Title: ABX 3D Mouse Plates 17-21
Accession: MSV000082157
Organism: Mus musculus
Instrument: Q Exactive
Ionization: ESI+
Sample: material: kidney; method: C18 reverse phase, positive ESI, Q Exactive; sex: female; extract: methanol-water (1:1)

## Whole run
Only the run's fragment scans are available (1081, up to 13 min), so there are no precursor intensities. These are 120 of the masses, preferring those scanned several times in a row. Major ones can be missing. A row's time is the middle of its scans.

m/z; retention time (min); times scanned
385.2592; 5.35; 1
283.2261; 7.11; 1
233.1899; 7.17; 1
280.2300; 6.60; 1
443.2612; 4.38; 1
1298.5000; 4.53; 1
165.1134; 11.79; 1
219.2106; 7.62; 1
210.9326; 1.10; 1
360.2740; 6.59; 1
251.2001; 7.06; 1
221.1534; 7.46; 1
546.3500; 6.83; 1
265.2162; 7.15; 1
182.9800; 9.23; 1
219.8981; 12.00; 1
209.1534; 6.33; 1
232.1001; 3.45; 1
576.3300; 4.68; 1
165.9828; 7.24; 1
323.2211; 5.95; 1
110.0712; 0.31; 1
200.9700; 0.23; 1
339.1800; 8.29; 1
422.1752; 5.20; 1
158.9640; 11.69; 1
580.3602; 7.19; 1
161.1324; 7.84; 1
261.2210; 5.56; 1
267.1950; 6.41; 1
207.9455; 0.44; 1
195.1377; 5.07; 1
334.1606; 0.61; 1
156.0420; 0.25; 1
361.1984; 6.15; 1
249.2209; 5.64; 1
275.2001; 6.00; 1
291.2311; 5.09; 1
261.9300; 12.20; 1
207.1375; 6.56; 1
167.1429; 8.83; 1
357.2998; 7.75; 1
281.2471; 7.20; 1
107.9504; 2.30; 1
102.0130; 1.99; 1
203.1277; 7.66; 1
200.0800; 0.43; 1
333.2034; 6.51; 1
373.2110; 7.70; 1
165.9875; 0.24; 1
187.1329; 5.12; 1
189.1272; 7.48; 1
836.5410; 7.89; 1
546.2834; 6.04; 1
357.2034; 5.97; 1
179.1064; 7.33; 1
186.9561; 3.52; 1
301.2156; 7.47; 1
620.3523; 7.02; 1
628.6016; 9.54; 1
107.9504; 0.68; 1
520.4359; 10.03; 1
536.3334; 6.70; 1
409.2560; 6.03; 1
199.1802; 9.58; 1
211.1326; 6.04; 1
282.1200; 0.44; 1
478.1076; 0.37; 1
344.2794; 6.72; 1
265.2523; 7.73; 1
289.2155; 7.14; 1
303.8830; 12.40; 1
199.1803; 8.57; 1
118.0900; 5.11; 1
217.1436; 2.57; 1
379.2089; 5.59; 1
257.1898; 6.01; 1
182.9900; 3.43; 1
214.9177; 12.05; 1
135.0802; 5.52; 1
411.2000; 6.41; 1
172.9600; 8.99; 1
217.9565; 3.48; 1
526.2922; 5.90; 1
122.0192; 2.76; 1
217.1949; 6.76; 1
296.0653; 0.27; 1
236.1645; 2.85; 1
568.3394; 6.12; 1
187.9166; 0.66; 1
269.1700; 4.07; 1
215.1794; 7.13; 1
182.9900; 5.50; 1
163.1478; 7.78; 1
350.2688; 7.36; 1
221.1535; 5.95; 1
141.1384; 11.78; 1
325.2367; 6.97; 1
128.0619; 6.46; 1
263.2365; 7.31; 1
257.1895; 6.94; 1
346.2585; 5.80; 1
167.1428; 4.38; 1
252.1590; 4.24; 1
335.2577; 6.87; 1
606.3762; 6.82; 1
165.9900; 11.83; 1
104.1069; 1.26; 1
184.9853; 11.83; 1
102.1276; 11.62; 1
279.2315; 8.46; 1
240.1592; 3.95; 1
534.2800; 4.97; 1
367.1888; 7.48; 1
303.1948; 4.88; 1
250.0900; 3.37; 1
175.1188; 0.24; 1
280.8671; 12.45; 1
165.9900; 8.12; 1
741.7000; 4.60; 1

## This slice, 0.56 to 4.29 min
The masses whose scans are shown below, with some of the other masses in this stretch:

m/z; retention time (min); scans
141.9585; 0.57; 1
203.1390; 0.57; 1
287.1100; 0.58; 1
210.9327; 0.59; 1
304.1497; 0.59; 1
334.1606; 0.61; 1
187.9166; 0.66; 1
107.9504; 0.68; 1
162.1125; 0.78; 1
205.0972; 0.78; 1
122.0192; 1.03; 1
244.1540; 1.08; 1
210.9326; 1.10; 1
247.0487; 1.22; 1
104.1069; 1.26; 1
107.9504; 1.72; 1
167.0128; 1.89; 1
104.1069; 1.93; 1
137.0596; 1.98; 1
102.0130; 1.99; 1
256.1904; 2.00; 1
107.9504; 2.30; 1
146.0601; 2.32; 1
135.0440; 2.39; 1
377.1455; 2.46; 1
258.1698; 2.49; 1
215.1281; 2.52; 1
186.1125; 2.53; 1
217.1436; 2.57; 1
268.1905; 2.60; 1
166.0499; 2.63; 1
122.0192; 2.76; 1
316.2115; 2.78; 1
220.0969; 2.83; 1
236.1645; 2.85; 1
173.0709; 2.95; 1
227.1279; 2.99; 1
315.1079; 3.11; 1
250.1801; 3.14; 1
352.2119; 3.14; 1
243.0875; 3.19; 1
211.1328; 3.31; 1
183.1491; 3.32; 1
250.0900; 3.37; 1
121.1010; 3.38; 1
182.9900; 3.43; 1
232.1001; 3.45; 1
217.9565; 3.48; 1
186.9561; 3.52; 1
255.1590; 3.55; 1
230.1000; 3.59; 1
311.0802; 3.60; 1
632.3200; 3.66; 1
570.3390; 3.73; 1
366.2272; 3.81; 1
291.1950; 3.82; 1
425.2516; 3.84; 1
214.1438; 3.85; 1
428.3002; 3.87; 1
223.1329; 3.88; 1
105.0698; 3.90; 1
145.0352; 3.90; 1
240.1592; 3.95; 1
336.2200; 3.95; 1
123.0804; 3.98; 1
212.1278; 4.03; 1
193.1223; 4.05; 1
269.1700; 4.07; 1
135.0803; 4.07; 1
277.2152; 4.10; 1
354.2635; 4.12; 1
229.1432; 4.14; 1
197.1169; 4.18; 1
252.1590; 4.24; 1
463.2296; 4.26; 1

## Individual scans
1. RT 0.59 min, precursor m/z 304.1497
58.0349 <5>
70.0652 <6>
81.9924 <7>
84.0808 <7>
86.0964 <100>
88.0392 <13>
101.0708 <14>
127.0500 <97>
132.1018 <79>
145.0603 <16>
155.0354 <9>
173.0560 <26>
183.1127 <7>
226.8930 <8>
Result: C12H22N3O6+; most likely C12H21N3O6 as [M+H]+. No structure assigned. Confidence 0.96.
Chance of each structure for C12H21N3O6 [M+H]+:
Gly-Asp-Leu, CC(C)CC(NC(=O)C(CC(=O)O)NC(=O)CN)C(=O)O (11%)
Gly-Asp-Ile, CCC(C)C(NC(=O)C(CC(=O)O)NC(=O)CN)C(=O)O (11%)
none of these (78%)
Peak formulas, by exact mass:
183.1127 C9H15N2O2+
173.0560 C6H9N2O4+
145.0603 C5H9N2O3+
132.1018 C6H14NO2+
127.0500 C5H7N2O2+
101.0708 C4H9N2O+
88.0392 C3H6NO2+
86.0964 C5H12N+
84.0808 C5H10N+
81.9924 C3NO2+
70.0652 C4H8N+

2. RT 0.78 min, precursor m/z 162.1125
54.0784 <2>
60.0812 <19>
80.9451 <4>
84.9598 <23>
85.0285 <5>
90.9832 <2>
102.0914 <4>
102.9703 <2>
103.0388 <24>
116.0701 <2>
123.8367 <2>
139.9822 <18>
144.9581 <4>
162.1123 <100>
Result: The ion is C7H16NO3+. Confidence 1.00.
Peak formulas, by exact mass:
162.1123 C7H16NO3+ precursor
116.0701 C5H10NO2+ loss of C2H6O
103.0388 C4H7O3+ loss of C3H9N
102.0914 C5H12NO+ loss of C2H4O2
85.0285 C4H5O2+
60.0812 C3H10N+

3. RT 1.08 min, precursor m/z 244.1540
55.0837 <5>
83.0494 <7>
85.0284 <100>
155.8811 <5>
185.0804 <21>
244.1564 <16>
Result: The ion is C12H22NO4+. Confidence 1.00. Likely class: Fatty Acyls.
Peak formulas, by exact mass:
244.1564 C12H22NO4+ precursor
185.0804 C9H13O4+ loss of C3H9N
85.0284 C4H5O2+
83.0494 C5H7O+

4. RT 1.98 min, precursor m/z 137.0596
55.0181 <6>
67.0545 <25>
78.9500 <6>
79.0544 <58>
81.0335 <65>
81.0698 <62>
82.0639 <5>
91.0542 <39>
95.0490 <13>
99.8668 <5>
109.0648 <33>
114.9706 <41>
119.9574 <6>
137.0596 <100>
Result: The ion is C8H9O2+. Confidence 1.00.
Peak formulas, by exact mass:
137.0596 C8H9O2+ precursor
109.0648 C7H9O+ loss of CO
95.0490 C6H7O+ loss of C2H2O
91.0542 C7H7+ loss of CH2O2
81.0698 C6H9+ loss of C2O2
81.0335 C5H5O+ loss of C3H4O
79.0544 C6H7+ loss of C2H2O2
67.0545 C5H7+ loss of C3H2O2
55.0181 C3H3O+ loss of C5H6O

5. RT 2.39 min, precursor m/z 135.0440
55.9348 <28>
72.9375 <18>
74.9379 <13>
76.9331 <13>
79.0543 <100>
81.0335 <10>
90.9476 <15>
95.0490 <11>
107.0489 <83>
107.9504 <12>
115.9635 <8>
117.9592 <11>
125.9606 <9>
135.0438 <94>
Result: The ion is C8H7O2+. Possibly formed in the source. Confidence 1.00.
Peak formulas, by exact mass:
135.0438 C8H7O2+ precursor
107.0489 C7H7O+ loss of CO
81.0335 C5H5O+ loss of C3H2O
79.0543 C6H7+ loss of C2O2

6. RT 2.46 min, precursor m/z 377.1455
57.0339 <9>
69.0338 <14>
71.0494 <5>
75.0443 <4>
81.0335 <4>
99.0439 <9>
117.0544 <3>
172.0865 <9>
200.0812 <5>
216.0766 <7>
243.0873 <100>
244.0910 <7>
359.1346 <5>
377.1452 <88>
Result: Putatively Riboflavin (C17H20N4O6, [M+H]+): Cc1cc2nc3c(=O)[nH]c(=O)nc-3n(CC(O)C(O)C(O)CO)c2cc1C. Compound class: Pteridines and derivatives.
Peak formulas, by exact mass:
377.1452 C17H21N4O6+ precursor
359.1346 C17H19N4O5+ loss of H2O
243.0873 C12H11N4O2+
216.0766 C11H10N3O2+
200.0812 C11H10N3O+
172.0865 C10H10N3+
117.0544 C5H9O3+
99.0439 C5H7O2+
81.0335 C5H5O+
75.0443 C3H7O2+
71.0494 C4H7O+
69.0338 C4H5O+
57.0339 C3H5O+

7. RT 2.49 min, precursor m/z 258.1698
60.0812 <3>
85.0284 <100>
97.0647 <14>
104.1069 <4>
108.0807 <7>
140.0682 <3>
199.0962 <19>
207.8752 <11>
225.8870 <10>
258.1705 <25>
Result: [M+H]+ of CAR 6:1, C13H23NO4 (rule-based lipid annotation).
Peak formulas, by exact mass:
258.1705 C13H24NO4+ precursor
199.0962 C10H15O4+ loss of C3H9N
108.0807 C7H10N+
97.0647 C6H9O+
85.0284 C4H5O2+

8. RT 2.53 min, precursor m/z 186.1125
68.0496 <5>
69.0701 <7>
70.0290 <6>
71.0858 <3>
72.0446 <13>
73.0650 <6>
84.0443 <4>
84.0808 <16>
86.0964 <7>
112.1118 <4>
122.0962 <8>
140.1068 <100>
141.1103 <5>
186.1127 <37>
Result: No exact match. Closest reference: 2-methyl-2-(piperidin-1-yl)propanoic acid, CC(C)(C(=O)O)N1CCCCC1 ([M+H]+ 172.1332), shifted by +13.9793 (+O -H2). That gives C9H15NO3 ([M+H]+). The scaffold is a hypothesis.
Peak formulas, by exact mass:
186.1127 C9H16NO3+ precursor
140.1068 C8H14NO+ loss of CH2O2
86.0964 C5H12N+
84.0808 C5H10N+
84.0443 C4H6NO+
72.0446 C3H6NO+
70.0290 C3H4NO+
69.0701 C5H9+

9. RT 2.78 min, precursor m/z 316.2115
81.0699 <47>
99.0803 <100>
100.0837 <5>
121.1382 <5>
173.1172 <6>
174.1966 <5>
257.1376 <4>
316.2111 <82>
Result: The ion is C16H30NO5+. Confidence 0.99.
Peak formulas, by exact mass:
316.2111 C16H30NO5+ precursor
257.1376 C13H21O5+ loss of C3H9N
173.1172 C9H17O3+
99.0803 C6H11O+
81.0699 C6H9+

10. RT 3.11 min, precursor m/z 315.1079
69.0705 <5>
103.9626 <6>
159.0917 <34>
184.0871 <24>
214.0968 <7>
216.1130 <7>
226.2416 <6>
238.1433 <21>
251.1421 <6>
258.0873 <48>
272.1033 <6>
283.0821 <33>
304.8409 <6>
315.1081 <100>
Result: C15H15N4O4+; most likely C15H14N4O4 as [M+H]+. No structure assigned. Confidence 0.94. Likely class: Pteridines and derivatives.
Peak formulas, by exact mass:
315.1081 C15H15N4O4+ precursor
283.0821 C14H11N4O3+ loss of CH4O
272.1033 C14H14N3O3+ loss of HNCO
258.0873 C13H12N3O3+ loss of C2H3NO
216.1130 C12H14N3O+ loss of C3HNO3
214.0968 C12H12N3O+
184.0871 C11H10N3+
159.0917 C10H11N2+
69.0705 C5H9+

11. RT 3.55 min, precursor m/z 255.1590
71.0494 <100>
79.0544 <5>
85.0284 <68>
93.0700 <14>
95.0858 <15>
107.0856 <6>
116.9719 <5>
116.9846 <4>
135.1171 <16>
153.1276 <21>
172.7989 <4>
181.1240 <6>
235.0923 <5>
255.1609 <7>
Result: The ion is C14H23O4+. Confidence 0.96.
Peak formulas, by exact mass:
255.1609 C14H23O4+ precursor
153.1276 C10H17O+
135.1171 C10H15+
107.0856 C8H11+
95.0858 C7H11+
93.0700 C7H9+
85.0284 C4H5O2+
79.0544 C6H7+
71.0494 C4H7O+

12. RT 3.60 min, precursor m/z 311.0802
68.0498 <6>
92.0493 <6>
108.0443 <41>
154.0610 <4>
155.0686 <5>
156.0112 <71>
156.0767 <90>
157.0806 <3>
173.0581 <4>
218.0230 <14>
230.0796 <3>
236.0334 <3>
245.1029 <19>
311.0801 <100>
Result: [M+H]+, C12H14N4O4S, COc1cc(NS(=O)(=O)c2ccc(N)cc2)nc(OC)n1, Sulfadimethoxine [level 2]. Compound class: Benzene and substituted derivatives.
Peak formulas, by exact mass:
311.0801 C12H15N4O4S+ precursor
245.1029 C12H13N4O2+ loss of H2O2S
218.0230 C6H8N3O4S+ loss of C6H7N
156.0767 C6H10N3O2+
156.0112 C6H6NO2S+
154.0610 C6H8N3O2+
108.0443 C6H6NO+
92.0493 C6H6N+

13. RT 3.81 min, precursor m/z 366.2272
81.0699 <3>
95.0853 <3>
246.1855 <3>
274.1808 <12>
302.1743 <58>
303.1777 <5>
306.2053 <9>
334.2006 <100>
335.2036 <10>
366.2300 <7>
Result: C20H32NO5+; most likely C20H31NO5 as [M+H]+. No structure assigned. Confidence 0.95.
Peak formulas, by exact mass:
366.2300 C20H32NO5+ precursor
334.2006 C19H28NO4+ loss of CH4O
306.2053 C18H28NO3+ loss of C2H4O2
302.1743 C18H24NO3+
274.1808 C17H24NO2+ loss of C3H8O3

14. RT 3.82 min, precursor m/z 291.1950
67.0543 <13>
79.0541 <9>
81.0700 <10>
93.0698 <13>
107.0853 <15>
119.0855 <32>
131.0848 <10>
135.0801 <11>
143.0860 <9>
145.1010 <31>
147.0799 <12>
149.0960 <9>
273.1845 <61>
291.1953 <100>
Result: The ion is C18H27O3+. Confidence 1.00.
Peak formulas, by exact mass:
291.1953 C18H27O3+ precursor
273.1845 C18H25O2+ loss of H2O
149.0960 C10H13O+
147.0799 C10H11O+
145.1010 C11H13+
143.0860 C11H11+
135.0801 C9H11O+
131.0848 C10H11+
119.0855 C9H11+
107.0853 C8H11+
93.0698 C7H9+
81.0700 C6H9+
79.0541 C6H7+
67.0543 C5H7+

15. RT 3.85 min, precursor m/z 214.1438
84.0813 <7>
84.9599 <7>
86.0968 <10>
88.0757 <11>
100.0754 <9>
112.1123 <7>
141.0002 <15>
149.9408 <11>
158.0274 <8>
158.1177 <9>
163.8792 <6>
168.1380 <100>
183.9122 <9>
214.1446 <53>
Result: C11H20NO3+; most likely C11H19NO3 as [M+H]+. No structure assigned. Confidence 0.91. Likely class: Carboxylic acids and derivatives.
Peak formulas, by exact mass:
214.1446 C11H20NO3+ precursor
168.1380 C10H18NO+ loss of CH2O2
158.1177 C8H16NO2+ loss of C3H4O
112.1123 C7H14N+
100.0754 C5H10NO+
88.0757 C4H10NO+
86.0968 C5H12N+
84.0813 C5H10N+

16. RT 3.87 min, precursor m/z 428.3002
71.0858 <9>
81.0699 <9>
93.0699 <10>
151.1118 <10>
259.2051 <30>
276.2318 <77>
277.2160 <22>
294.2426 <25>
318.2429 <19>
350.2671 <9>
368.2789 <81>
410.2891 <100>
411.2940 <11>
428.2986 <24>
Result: C23H42NO6+; most likely C23H41NO6 as [M+H]+. No structure assigned. Confidence 0.71.
Peak formulas, by exact mass:
428.2986 C23H42NO6+ precursor
410.2891 C23H40NO5+ loss of H2O
368.2789 C21H38NO4+ loss of C2H4O2
318.2429 C20H32NO2+
294.2426 C18H32NO2+
277.2160 C18H29O2+
276.2318 C18H30NO+
151.1118 C10H15O+
93.0699 C7H9+
81.0699 C6H9+
71.0858 C5H11+

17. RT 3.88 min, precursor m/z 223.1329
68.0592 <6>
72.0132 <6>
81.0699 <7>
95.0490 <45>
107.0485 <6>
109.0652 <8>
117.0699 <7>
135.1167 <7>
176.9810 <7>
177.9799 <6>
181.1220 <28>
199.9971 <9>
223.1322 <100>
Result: The ion is C13H19O3+. Confidence 0.91.
Peak formulas, by exact mass:
223.1322 C13H19O3+ precursor
181.1220 C11H17O2+ loss of C2H2O
135.1167 C10H15+ loss of C3H4O3
117.0699 C9H9+
109.0652 C7H9O+
107.0485 C7H7O+
95.0490 C6H7O+
81.0699 C6H9+

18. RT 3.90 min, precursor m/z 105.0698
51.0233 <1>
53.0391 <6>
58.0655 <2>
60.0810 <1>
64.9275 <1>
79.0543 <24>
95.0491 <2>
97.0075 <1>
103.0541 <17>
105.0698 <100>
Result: The ion is C8H9+. Confidence 1.00.
Peak formulas, by exact mass:
105.0698 C8H9+ precursor
79.0543 C6H7+ loss of C2H2
53.0391 C4H5+ loss of C4H4

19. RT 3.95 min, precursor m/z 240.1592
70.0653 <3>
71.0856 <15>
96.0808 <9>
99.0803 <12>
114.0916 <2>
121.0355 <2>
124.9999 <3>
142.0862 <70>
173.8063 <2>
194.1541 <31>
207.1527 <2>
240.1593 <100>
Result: C13H22NO3+; most likely C13H21NO3 as [M+H]+. No structure assigned. Confidence 0.72. Likely class: Carboxylic acids and derivatives.
Peak formulas, by exact mass:
240.1593 C13H22NO3+ precursor
194.1541 C12H20NO+ loss of CH2O2
142.0862 C7H12NO2+ loss of C6H10O
99.0803 C6H11O+
96.0808 C6H10N+
71.0856 C5H11+
70.0653 C4H8N+

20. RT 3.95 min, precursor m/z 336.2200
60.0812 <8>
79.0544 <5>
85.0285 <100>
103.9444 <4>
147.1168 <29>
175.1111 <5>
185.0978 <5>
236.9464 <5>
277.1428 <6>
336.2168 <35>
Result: Formula candidates: C16H34NO4S+ 0.50. Top candidate: [M+H]+ of C16H33NO4S. If C16H34NO4S+: assigned ions: 175.1111 C12H15O+, 147.1168 C11H15+, 85.0285 C4H5O2+, 79.0544 C6H7+, 60.0812 C3H10N+.

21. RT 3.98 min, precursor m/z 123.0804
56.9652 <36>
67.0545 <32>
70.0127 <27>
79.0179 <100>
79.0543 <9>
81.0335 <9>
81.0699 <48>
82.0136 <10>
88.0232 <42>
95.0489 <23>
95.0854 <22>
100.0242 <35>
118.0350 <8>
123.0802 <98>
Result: C8H11O+; most likely C8H10O as [M+H]+. No structure assigned. Confidence 0.96.
Peak formulas, by exact mass:
123.0802 C8H11O+ precursor
95.0854 C7H11+ loss of CO
95.0489 C6H7O+ loss of C2H4
81.0699 C6H9+ loss of C2H2O
81.0335 C5H5O+ loss of C3H6
79.0543 C6H7+ loss of C2H4O
79.0179 C5H3O+ loss of C3H8
67.0545 C5H7+ loss of C3H4O

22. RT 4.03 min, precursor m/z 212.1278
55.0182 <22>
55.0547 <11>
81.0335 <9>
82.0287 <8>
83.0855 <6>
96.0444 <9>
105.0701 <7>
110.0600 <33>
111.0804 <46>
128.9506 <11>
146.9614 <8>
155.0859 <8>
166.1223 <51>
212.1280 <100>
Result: The ion is C11H18NO3+. Confidence 0.99.
Peak formulas, by exact mass:
212.1280 C11H18NO3+ precursor
166.1223 C10H16NO+ loss of CH2O2
111.0804 C7H11O+
110.0600 C6H8NO+
105.0701 C8H9+
96.0444 C5H6NO+
83.0855 C6H11+
82.0287 C4H4NO+
81.0335 C5H5O+
55.0547 C4H7+
55.0182 C3H3O+

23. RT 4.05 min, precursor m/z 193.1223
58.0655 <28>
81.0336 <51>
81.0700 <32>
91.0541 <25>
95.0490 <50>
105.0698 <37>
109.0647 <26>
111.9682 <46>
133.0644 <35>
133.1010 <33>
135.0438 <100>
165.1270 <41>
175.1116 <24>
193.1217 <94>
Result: The ion is C12H17O2+. Confidence 0.96.
Peak formulas, by exact mass:
193.1217 C12H17O2+ precursor
175.1116 C12H15O+ loss of H2O
165.1270 C11H17O+ loss of CO
135.0438 C8H7O2+ loss of C4H10
133.1010 C10H13+ loss of C2H4O2
133.0644 C9H9O+ loss of C3H8O
109.0647 C7H9O+ loss of C5H8O
105.0698 C8H9+ loss of C4H8O2
95.0490 C6H7O+ loss of C6H10O
91.0541 C7H7+
81.0700 C6H9+
81.0336 C5H5O+

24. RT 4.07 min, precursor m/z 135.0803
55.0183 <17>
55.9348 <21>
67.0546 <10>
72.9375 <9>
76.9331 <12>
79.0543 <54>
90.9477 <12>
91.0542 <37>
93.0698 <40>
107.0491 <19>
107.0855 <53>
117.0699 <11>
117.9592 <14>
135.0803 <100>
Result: The ion is C9H11O+. Confidence 1.00.
Peak formulas, by exact mass:
135.0803 C9H11O+ precursor
117.0699 C9H9+ loss of H2O
107.0855 C8H11+ loss of CO
107.0491 C7H7O+ loss of C2H4
93.0698 C7H9+ loss of C2H2O
91.0542 C7H7+ loss of C2H4O
79.0543 C6H7+ loss of C3H4O
67.0546 C5H7+ loss of C4H4O
55.0183 C3H3O+ loss of C6H8

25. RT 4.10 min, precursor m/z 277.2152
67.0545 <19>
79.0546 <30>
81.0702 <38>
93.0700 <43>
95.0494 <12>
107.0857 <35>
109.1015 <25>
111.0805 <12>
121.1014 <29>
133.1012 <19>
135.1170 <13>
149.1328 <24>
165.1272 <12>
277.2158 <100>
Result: The ion is C18H29O2+. Confidence 1.00.
Peak formulas, by exact mass:
277.2158 C18H29O2+ precursor
165.1272 C11H17O+
149.1328 C11H17+
135.1170 C10H15+
133.1012 C10H13+
121.1014 C9H13+
111.0805 C7H11O+
109.1015 C8H13+
107.0857 C8H11+
95.0494 C6H7O+
93.0700 C7H9+
81.0702 C6H9+
79.0546 C6H7+
67.0545 C5H7+

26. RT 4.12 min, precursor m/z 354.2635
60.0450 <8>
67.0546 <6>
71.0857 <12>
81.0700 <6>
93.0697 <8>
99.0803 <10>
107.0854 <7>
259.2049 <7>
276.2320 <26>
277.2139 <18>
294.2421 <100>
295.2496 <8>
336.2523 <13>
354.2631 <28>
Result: The ion is C20H36NO4+. Confidence 1.00.
Peak formulas, by exact mass:
354.2631 C20H36NO4+ precursor
336.2523 C20H34NO3+ loss of H2O
294.2421 C18H32NO2+ loss of C2H4O2
276.2320 C18H30NO+ loss of C2H6O3
259.2049 C18H27O+
107.0854 C8H11+
99.0803 C6H11O+
93.0697 C7H9+
81.0700 C6H9+
71.0857 C5H11+
67.0546 C5H7+
60.0450 C2H6NO+

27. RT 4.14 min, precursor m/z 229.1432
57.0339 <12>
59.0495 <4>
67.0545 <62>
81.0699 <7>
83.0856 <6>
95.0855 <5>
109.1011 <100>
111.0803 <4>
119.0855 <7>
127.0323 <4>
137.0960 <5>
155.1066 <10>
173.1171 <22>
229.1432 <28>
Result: C12H21O4+; most likely C12H20O4 as [M+H]+. No structure assigned. Confidence 0.96.
Peak formulas, by exact mass:
229.1432 C12H21O4+ precursor
173.1171 C9H17O3+ loss of C3H4O
155.1066 C9H15O2+ loss of C3H6O2
137.0960 C9H13O+ loss of C3H8O3
119.0855 C9H11+
109.1011 C8H13+
95.0855 C7H11+
83.0856 C6H11+
81.0699 C6H9+
67.0545 C5H7+
59.0495 C3H7O+
57.0339 C3H5O+

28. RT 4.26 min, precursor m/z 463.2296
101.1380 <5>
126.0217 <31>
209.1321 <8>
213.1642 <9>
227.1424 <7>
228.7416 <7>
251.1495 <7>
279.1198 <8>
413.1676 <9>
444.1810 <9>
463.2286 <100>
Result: Unknown.

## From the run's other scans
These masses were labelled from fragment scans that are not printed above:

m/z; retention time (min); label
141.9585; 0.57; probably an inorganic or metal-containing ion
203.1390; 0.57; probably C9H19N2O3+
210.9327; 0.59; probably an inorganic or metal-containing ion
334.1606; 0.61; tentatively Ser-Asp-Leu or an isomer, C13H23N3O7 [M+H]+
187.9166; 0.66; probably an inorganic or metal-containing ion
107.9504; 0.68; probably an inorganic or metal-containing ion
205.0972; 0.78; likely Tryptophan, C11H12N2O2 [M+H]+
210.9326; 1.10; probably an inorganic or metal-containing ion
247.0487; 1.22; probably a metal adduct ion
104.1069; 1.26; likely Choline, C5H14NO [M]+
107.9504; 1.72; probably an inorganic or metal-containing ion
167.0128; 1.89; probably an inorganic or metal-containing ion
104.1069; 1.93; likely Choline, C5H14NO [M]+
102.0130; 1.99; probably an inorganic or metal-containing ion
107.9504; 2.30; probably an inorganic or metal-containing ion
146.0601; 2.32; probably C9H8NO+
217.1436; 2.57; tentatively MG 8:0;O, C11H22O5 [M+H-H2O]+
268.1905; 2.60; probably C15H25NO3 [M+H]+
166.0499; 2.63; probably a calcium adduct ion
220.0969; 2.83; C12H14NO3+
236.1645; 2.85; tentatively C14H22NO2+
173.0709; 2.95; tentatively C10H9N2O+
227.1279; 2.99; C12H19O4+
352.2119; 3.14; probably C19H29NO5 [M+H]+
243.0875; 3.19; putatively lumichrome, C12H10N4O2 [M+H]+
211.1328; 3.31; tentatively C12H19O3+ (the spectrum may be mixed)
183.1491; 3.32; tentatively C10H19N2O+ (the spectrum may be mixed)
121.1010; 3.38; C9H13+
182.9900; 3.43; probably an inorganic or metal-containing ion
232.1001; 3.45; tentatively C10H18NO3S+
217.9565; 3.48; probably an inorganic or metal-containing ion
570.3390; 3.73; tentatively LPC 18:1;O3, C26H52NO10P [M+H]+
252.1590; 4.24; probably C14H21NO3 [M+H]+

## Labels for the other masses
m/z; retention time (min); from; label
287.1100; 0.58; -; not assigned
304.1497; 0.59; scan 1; probably C12H21N3O6 [M+H]+
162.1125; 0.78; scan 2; C7H16NO3+
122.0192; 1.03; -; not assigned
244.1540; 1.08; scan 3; C12H22NO4+
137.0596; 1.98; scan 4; C8H9O2+
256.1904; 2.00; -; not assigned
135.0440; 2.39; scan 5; C8H7O2+
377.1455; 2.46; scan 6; putatively Riboflavin, C17H20N4O6 [M+H]+
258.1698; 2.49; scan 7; CAR 6:1, C13H23NO4 [M+H]+
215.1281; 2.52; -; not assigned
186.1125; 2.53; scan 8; probably C9H15NO3 [M+H]+
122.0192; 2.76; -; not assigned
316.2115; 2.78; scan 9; C16H30NO5+
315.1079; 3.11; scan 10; probably C15H14N4O4 [M+H]+
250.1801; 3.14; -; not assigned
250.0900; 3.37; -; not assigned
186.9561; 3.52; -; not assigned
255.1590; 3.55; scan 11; C14H23O4+
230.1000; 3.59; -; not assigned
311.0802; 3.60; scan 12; putatively Sulfadimethoxine, C12H14N4O4S [M+H]+, often an added standard
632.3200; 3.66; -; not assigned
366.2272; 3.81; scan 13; probably C20H31NO5 [M+H]+
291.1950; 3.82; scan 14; C18H27O3+
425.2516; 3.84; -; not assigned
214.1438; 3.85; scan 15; probably C11H19NO3 [M+H]+
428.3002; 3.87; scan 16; probably C23H41NO6 [M+H]+
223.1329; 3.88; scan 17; C13H19O3+
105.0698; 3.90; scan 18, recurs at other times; C8H9+ (perhaps background, or a peak's tail)
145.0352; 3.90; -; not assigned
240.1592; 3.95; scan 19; probably C13H21NO3 [M+H]+
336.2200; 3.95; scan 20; not assigned
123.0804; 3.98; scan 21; probably C8H10O [M+H]+
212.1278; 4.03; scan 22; C11H18NO3+
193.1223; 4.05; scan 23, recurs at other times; C12H17O2+ (perhaps background, or a peak's tail)
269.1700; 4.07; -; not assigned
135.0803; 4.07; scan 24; C9H11O+
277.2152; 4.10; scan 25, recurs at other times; C18H29O2+ (perhaps background, or a peak's tail)
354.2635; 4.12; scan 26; C20H36NO4+
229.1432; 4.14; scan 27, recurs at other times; probably C12H20O4 [M+H]+ (perhaps background, or a peak's tail)
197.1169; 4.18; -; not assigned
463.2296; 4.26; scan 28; not assigned